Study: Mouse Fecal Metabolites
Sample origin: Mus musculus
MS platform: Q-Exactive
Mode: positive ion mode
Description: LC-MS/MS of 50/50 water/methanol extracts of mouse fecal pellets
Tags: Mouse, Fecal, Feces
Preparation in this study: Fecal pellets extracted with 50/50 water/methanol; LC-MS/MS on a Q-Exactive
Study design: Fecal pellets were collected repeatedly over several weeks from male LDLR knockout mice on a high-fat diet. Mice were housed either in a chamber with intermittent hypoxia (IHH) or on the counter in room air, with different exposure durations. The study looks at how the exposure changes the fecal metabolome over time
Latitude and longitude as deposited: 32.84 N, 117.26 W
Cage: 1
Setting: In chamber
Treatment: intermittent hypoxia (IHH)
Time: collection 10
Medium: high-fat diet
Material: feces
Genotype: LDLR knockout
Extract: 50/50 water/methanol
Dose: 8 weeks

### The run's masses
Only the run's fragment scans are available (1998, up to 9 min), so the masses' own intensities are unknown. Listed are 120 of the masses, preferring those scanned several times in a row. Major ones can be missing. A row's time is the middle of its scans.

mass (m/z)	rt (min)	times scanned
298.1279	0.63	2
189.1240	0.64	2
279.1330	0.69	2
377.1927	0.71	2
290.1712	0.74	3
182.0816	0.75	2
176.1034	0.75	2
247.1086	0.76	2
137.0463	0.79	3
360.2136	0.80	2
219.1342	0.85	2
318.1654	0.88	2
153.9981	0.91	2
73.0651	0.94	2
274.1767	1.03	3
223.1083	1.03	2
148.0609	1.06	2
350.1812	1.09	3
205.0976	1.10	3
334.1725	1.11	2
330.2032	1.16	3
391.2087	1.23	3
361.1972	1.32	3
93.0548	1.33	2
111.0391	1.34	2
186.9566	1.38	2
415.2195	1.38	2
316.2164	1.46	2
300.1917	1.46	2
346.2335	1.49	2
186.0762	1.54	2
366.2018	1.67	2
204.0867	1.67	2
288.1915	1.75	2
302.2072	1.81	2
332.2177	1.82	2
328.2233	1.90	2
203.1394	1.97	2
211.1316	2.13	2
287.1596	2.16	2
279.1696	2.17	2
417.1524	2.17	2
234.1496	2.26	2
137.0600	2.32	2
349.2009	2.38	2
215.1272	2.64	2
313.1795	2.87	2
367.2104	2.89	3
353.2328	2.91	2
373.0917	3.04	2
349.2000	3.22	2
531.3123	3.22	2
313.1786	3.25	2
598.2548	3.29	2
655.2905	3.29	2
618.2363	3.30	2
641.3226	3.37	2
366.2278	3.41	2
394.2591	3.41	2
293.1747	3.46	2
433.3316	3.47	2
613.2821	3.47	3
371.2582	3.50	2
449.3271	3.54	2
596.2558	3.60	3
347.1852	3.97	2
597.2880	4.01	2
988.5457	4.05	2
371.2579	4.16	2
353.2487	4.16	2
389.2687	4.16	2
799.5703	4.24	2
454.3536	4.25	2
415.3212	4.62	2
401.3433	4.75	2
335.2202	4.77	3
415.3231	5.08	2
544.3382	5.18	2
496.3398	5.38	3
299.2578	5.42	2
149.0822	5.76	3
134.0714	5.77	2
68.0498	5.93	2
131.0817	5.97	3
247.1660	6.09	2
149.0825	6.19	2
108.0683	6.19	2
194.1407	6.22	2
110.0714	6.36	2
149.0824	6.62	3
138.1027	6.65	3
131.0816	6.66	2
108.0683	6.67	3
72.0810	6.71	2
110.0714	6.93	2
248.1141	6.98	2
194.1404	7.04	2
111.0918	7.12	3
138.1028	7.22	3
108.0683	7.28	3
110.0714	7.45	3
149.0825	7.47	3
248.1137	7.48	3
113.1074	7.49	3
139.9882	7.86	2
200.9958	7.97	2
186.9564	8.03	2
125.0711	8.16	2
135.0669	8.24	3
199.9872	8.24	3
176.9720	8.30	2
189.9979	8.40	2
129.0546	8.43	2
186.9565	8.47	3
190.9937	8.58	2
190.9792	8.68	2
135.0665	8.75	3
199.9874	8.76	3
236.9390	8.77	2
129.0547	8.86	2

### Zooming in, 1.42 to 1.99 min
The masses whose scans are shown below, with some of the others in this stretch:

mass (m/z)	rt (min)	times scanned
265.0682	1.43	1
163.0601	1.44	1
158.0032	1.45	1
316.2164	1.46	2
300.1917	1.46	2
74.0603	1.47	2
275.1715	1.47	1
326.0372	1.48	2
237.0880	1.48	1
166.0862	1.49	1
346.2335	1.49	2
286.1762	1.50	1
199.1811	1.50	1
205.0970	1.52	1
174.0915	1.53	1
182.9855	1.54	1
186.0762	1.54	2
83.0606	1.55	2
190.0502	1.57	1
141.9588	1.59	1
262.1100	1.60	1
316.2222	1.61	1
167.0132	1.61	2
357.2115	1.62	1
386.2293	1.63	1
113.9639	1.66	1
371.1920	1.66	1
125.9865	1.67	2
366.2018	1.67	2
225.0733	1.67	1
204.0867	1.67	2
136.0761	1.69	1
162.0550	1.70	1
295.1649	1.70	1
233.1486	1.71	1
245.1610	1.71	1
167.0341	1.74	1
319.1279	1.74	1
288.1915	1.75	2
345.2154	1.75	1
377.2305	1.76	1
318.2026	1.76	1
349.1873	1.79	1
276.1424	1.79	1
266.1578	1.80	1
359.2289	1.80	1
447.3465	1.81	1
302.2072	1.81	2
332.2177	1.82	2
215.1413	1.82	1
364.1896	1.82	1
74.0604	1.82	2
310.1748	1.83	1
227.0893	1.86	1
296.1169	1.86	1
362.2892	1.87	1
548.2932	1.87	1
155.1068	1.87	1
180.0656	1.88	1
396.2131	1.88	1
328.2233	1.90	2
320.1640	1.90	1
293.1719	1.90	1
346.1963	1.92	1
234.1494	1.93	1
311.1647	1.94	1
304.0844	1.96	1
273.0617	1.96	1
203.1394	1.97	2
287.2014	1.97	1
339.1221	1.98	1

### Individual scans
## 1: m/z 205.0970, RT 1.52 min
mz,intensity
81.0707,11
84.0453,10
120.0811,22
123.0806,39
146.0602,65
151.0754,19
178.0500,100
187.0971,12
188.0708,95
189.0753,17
Precursor loses NH3 to 188.0708. Likely Tryptophan, NC(Cc1c[nH]c2ccccc12)C(=O)O (C11H12N2O2, [M+H]+). Likely class: Indoles and derivatives.
Chance of each structure for C11H12N2O2 [M+H]+:
- Tryptophan, NC(Cc1c[nH]c2ccccc12)C(=O)O, p=84%
- none of these, p=16%

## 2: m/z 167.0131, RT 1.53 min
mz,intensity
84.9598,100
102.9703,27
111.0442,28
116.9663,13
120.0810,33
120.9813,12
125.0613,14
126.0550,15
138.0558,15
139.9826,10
Reads as inorganic or metal-containing ion. A better scan would help confirm this.

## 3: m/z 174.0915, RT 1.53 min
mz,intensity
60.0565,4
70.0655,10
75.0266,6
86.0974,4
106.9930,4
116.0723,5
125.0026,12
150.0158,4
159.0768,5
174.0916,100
Best ion formula, uncertain: C11H12NO+. The call may need more than this one scan.

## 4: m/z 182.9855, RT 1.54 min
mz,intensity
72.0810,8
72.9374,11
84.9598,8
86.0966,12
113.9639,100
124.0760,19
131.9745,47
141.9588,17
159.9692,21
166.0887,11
Reads as inorganic or metal-containing ion.

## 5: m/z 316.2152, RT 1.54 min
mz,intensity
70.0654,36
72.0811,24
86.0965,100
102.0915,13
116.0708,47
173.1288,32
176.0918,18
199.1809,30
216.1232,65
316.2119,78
Fragments with one fitting formula: 116.0708 C5H10NO2+, 86.0965 C5H12N+, 72.0811 C4H10N+, 70.0654 C4H8N+. Formula: undetermined. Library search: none.

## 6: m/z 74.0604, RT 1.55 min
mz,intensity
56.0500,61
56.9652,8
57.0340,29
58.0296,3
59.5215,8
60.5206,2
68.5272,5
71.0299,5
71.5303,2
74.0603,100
Precursor loses NH3 to 57.0340, H2O to 56.0500. Likely formula C3H7NO ([M+H]+, ion C3H8NO+).
Chance of each structure for C3H7NO [M+H]+:
- Aminoacetone, CC(=O)CN, p=27%
- Propanamide, CCC(N)=O, p=4%
- 3-Aminopropanal, NCCC=O, p=3%
- none of these, p=66%

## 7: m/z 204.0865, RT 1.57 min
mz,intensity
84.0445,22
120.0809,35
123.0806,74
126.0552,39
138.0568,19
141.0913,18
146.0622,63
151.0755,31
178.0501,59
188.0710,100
Best ion formula, uncertain: C8H14NO5+. Much of the strong signal is not assigned to this ion.

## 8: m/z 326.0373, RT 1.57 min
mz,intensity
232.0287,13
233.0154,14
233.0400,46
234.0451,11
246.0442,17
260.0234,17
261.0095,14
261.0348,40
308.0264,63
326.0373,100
Precursor loses H2O to 308.0264. Fragments: 308.0264 C11H10N5O2S2+, 260.0234 C10H6N5O2S+, 246.0442 C10H8N5OS+. Likely Urothion, CSc1c(C(O)CO)sc2nc3nc(N)[nH]c(=O)c3nc12 (C11H11N5O3S2, [M+H]+). Likely class: Pteridines and derivatives.
Chance of each structure for C11H11N5O3S2 [M+H]+:
- Urothion, CSc1c(C(O)CO)sc2nc3nc(N)[nH]c(=O)c3nc12, p=76%
- none of these, p=24%

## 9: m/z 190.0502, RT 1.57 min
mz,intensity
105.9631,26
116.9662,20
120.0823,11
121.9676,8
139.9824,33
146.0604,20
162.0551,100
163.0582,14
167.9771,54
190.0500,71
Precursor loses CO to 162.0551, CO2 to 146.0604. Ion formula C10H8NO3+; adduct and structure open. A better scan would help confirm this.

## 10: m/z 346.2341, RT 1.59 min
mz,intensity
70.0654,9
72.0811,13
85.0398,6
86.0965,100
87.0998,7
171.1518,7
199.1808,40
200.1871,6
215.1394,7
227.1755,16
Tentatively Leu-Leu-Thr, CC(C)CC(N)C(=O)NC(CC(C)C)C(=O)NC(C(=O)O)C(C)O or a related isomer (C16H31N3O5, [M+H]+). Likely class: Polypeptides.

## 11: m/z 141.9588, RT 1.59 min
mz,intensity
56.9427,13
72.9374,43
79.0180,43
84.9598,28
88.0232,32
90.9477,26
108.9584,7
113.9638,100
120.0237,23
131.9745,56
Reads as inorganic or metal-containing ion.

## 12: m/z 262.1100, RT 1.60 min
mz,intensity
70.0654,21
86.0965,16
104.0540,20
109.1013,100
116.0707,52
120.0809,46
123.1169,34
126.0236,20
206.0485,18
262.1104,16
Precursor loses C4H8 to 206.0485. Ion formula C11H20NO4S+; adduct and structure open. A better scan would help confirm this.

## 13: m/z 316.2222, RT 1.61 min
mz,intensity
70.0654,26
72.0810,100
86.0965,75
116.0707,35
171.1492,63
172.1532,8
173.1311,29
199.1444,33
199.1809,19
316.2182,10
Tentatively CC(C)C(N)C(=O)NC(C(=O)NC(C(=O)O)C(C)C)C(C)C or a related isomer (C15H29N3O4, [M+H]+). Likely class: Polypeptides.

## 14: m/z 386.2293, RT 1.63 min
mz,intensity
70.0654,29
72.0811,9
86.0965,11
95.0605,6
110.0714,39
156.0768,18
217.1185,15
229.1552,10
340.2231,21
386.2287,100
Precursor loses CH2O2 to 340.2231. Assigned product ions: 340.2231 C17H30N3O4+, 110.0714 C5H8N3+, 70.0654 C4H8N+. Best ion formula, uncertain: C18H32N3O6+.

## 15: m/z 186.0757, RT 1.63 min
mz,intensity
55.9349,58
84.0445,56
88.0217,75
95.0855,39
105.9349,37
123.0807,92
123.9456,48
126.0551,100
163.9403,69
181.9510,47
Precursor loses C2H4O2 to 126.0551. Fragment formulas: 126.0551 C6H8NO2+, 95.0855 C7H11+, 84.0445 C4H6NO+. Ion formula C8H12NO4+; adduct and structure open.

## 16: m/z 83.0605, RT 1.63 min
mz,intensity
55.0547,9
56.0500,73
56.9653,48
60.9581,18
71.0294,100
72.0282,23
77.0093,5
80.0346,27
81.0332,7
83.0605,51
Precursor loses HCN to 56.0500. Best ion formula, uncertain: C4H7N2+. The call may need more than this one scan. Much of the strong signal is not assigned to this ion.

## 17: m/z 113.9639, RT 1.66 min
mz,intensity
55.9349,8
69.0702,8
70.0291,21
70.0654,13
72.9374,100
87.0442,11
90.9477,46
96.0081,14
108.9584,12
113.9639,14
Likely iron adduct ion: FeC2H4NO+.

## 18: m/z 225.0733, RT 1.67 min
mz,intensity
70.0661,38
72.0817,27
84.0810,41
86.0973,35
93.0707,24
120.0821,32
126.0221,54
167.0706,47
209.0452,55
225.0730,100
Fragments with one fitting formula: 93.0707 C7H9+. Formula: undetermined. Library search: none.

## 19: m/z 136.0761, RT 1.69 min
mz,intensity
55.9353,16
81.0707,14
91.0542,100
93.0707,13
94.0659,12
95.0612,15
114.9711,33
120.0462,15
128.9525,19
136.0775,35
Precursor loses C2H2O to 94.0659, HNCO to 93.0707, CH3NO to 91.0542. Fragments: 94.0659 C6H8N+, 93.0707 C7H9+, 91.0542 C7H7+, 81.0707 C6H9+. Best ion formula, uncertain: C8H10NO+. May be an in-source fragment.

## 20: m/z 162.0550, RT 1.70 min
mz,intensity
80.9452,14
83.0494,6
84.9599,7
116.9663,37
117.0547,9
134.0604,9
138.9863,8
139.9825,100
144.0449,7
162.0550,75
Best ion formula, uncertain: C9H8NO2+. Much of the strong signal is not assigned to this ion.

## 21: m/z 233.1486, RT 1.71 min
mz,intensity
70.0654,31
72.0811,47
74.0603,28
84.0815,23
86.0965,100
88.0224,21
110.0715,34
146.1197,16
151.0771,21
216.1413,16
Likely formula C10H20N2O4 ([M+H]+, ion C10H21N2O4+). Likely class: Carboxylic acids and derivatives. A better scan would help confirm this.
Chance of each structure for C10H20N2O4 [M+H]+:
- Threonylleucine, CC(C)CC(NC(=O)C(N)C(C)O)C(=O)O, p=13%
- 2-[(3-amino-2-hydroxybutanoyl)amino]-4-methylpentanoic acid, CC(C)CC(NC(=O)C(O)C(C)N)C(=O)O, p=5%
- none of these, p=82%

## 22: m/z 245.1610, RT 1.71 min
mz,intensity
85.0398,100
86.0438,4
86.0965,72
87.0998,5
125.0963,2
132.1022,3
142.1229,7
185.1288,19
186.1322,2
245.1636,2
Ranked ion formulas (unconfirmed): C10H21N4O3+, score 0.55. If right, neutral C10H20N4O3, [M+H]+. Under C10H21N4O3+: assigned product ions: 86.0965 C5H12N+, 85.0398 C3H5N2O+. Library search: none.

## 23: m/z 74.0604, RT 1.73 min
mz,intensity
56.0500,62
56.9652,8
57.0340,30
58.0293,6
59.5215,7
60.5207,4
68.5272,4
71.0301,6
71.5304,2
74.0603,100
Precursor loses NH3 to 57.0340, H2O to 56.0500. Likely formula C3H7NO ([M+H]+, ion C3H8NO+).
Chance of each structure for C3H7NO [M+H]+:
- Aminoacetone, CC(=O)CN, p=27%
- Propanamide, CCC(N)=O, p=4%
- 3-Aminopropanal, NCCC=O, p=3%
- none of these, p=66%

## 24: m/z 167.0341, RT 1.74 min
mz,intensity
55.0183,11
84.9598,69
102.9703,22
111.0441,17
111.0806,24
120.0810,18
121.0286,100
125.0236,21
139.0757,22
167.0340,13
Precursor loses C2H2O to 125.0236, CH2O2 to 121.0286. Fragments with one fitting formula: 55.0183 C3H3O+. Formula: undetermined. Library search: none.

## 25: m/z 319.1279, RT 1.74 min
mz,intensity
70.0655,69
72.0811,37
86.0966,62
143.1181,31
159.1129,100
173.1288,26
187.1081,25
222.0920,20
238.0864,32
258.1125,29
Best ion formula, uncertain: C16H19N2O5+. The call may need more than this one scan.

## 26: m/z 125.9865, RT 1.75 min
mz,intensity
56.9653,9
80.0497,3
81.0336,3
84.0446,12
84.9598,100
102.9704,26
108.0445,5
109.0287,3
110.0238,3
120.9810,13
Likely calcium adduct ion: CaC3H4NO2+.

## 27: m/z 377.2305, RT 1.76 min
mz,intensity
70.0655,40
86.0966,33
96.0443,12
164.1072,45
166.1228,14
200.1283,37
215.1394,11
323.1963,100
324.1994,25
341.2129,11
Peaks explained: 323.1963 C17H27N2O4+, 200.1283 C10H18NO3+, 166.1228 C10H16NO+, 164.1072 C10H14NO+, 86.0966 C5H12N+, 70.0655 C4H8N+. Likely formula C17H32N2O7 ([M+H]+, ion C17H33N2O7+).

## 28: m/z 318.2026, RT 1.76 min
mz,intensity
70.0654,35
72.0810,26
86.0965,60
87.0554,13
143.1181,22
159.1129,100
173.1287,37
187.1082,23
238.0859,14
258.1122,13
Likely formula C14H27N3O5 ([M+H]+, ion C14H28N3O5+). Likely class: Carboxylic acids and derivatives.
Chance of each structure for C14H27N3O5 [M+H]+:
- Ser-Val-Ile, CCC(C)C(NC(=O)C(NC(=O)C(N)CO)C(C)C)C(=O)O, p=20%
- Ser-Val-Leu, CC(C)CC(NC(=O)C(NC(=O)C(N)CO)C(C)C)C(=O)O, p=15%
- Ser-Leu-Val, CC(C)CC(NC(=O)C(N)CO)C(=O)NC(C(=O)O)C(C)C, p=7%
- none of these, p=58%

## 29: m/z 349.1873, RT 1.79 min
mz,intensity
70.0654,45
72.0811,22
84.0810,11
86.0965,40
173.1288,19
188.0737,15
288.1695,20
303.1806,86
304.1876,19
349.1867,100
Precursor loses CH2O2 to 303.1806. Best ion formula, uncertain: C17H25N4O4+. Another ion of the same compound would help confirm this.

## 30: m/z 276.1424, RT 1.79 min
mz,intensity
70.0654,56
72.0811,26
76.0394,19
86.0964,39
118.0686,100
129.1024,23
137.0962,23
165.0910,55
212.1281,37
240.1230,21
Best ion formula, uncertain: C12H22NO6+. A better scan would help confirm this.

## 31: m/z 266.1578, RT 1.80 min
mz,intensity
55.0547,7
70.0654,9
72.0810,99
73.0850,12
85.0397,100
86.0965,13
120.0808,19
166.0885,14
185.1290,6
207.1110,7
Tentatively Valylphenylalanine, CC(C)C(N)C(=O)NC(Cc1ccccc1)C(=O)O or a related isomer (C14H20N2O3, [M+H]+). Likely class: Carboxylic acids and derivatives. What was isolated is the M+1 isotope of that ion.

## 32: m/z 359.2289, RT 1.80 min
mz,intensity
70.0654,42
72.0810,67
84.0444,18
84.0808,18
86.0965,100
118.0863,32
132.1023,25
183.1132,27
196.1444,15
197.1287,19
Tentatively Gln-Val-Leu, CC(C)CC(NC(=O)C(NC(=O)C(N)CCC(N)=O)C(C)C)C(=O)O or a related isomer (C16H30N4O5, [M+H]+).
Chance of each structure for C16H30N4O5 [M+H]+:
- Gln-Val-Leu, CC(C)CC(NC(=O)C(NC(=O)C(N)CCC(N)=O)C(C)C)C(=O)O, p=17%
- Gln-Val-Ile, CCC(C)C(NC(=O)C(NC(=O)C(N)CCC(N)=O)C(C)C)C(=O)O, p=10%
- Gln-Leu-Val, CC(C)CC(NC(=O)C(N)CCC(N)=O)C(=O)NC(C(=O)O)C(C)C, p=5%
- none of these, p=68%

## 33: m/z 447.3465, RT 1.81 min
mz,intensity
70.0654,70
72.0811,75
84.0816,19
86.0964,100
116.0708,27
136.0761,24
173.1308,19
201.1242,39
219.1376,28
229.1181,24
Fragments with one fitting formula: 116.0708 C5H10NO2+, 86.0964 C5H12N+, 84.0816 C5H10N+, 72.0811 C4H10N+, 70.0654 C4H8N+. Formula: undetermined. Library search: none.

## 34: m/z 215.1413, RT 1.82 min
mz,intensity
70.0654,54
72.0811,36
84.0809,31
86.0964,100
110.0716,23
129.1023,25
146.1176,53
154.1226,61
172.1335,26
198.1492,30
Fragments with one fitting formula: 72.0811 C4H10N+, 70.0654 C4H8N+. Formula: undetermined. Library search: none.

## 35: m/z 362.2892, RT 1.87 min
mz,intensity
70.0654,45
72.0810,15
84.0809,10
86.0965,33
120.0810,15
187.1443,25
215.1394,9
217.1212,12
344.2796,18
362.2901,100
Precursor loses H2O to 344.2796. Best ion formula, uncertain: C19H40NO5+. The call may need more than this one scan.

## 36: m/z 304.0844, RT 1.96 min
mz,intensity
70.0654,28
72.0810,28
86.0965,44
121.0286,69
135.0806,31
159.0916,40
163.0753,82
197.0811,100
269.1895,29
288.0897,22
Fragments with one fitting formula: 159.0916 C10H11N2+, 86.0965 C5H12N+, 72.0810 C4H10N+, 70.0654 C4H8N+. Formula: undetermined. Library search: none.

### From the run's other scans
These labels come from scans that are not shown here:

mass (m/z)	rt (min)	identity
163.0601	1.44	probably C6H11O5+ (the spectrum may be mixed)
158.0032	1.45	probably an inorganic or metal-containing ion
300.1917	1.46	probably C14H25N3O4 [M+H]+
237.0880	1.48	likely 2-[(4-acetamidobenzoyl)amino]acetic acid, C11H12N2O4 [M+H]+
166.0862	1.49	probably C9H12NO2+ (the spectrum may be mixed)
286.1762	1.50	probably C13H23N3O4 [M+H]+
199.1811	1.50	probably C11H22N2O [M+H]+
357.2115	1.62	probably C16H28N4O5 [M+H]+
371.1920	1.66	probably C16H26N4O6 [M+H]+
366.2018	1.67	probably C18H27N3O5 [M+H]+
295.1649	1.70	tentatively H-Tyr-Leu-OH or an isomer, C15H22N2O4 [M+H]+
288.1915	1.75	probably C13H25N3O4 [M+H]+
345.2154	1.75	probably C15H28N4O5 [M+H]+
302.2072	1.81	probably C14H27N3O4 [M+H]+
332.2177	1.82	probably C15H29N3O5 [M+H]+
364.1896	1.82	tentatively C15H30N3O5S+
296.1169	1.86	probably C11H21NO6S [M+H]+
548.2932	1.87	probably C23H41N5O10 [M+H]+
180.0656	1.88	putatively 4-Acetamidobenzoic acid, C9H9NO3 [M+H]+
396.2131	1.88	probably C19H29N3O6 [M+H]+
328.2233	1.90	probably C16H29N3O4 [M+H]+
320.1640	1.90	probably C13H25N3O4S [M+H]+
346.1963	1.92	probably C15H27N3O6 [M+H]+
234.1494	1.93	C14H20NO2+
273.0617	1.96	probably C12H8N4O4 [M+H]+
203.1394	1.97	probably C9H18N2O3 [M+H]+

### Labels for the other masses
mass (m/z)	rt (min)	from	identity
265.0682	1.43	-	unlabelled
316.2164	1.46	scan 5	unlabelled
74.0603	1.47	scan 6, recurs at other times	probably C3H7NO [M+H]+ (perhaps background, or a peak's tail)
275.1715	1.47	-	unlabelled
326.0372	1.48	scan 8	likely Urothion, C11H11N5O3S2 [M+H]+
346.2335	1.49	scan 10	tentatively Leu-Leu-Thr or an isomer, C16H31N3O5 [M+H]+
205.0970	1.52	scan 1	likely Tryptophan, C11H12N2O2 [M+H]+
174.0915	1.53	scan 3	tentatively C11H12NO+
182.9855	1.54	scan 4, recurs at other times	probably an inorganic or metal-containing ion (perhaps background, or a peak's tail)
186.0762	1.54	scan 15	probably C8H12NO4+
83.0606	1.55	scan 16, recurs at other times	tentatively C4H7N2+ (the spectrum may be mixed) (perhaps background, or a peak's tail)
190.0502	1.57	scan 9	probably C10H8NO3+
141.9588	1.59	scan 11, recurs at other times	probably an inorganic or metal-containing ion (perhaps background, or a peak's tail)
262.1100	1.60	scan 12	probably C11H20NO4S+
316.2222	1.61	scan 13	tentatively CC(C)C(N)C(=O)NC(C(=O)NC(C(=O)O)C(C)C)C(C)C or an isomer, C15H29N3O4 [M+H]+
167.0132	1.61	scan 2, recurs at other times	probably an inorganic or metal-containing ion (perhaps background, or a peak's tail)
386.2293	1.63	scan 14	tentatively C18H32N3O6+
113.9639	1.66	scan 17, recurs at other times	probably an iron adduct ion (perhaps background, or a peak's tail)
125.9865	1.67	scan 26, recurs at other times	probably a calcium adduct ion (perhaps background, or a peak's tail)
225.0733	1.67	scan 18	unlabelled
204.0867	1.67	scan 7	tentatively C8H14NO5+ (the spectrum may be mixed)
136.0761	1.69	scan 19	tentatively C8H10NO+
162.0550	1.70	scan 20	tentatively C9H8NO2+ (the spectrum may be mixed)
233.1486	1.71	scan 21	probably C10H20N2O4 [M+H]+
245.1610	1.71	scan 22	unlabelled
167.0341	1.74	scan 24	unlabelled
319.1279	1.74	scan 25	tentatively C16H19N2O5+
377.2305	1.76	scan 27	probably C17H32N2O7 [M+H]+
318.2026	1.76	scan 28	probably C14H27N3O5 [M+H]+
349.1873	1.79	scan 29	tentatively C17H25N4O4+
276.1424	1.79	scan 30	tentatively C12H22NO6+
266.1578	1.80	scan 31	perhaps an isotope peak of C14H21N2O3+
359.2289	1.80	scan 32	tentatively Gln-Val-Leu or an isomer, C16H30N4O5 [M+H]+
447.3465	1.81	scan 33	unlabelled
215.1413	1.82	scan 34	unlabelled
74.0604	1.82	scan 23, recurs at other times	probably C3H7NO [M+H]+ (perhaps background, or a peak's tail)
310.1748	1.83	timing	probably [M+Na]+ of the molecule that gives 288.1915 (C13H25N3O4)
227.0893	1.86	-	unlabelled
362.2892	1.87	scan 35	tentatively C19H40NO5+
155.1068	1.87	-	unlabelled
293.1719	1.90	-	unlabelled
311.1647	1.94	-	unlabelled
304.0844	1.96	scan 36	unlabelled
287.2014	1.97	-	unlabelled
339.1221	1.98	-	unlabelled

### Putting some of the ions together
- At 1.75 min, 2 masses probably come from one molecule, C13H25N3O4: 288.1915 [M+H]+ and 310.1748 [M+Na]+.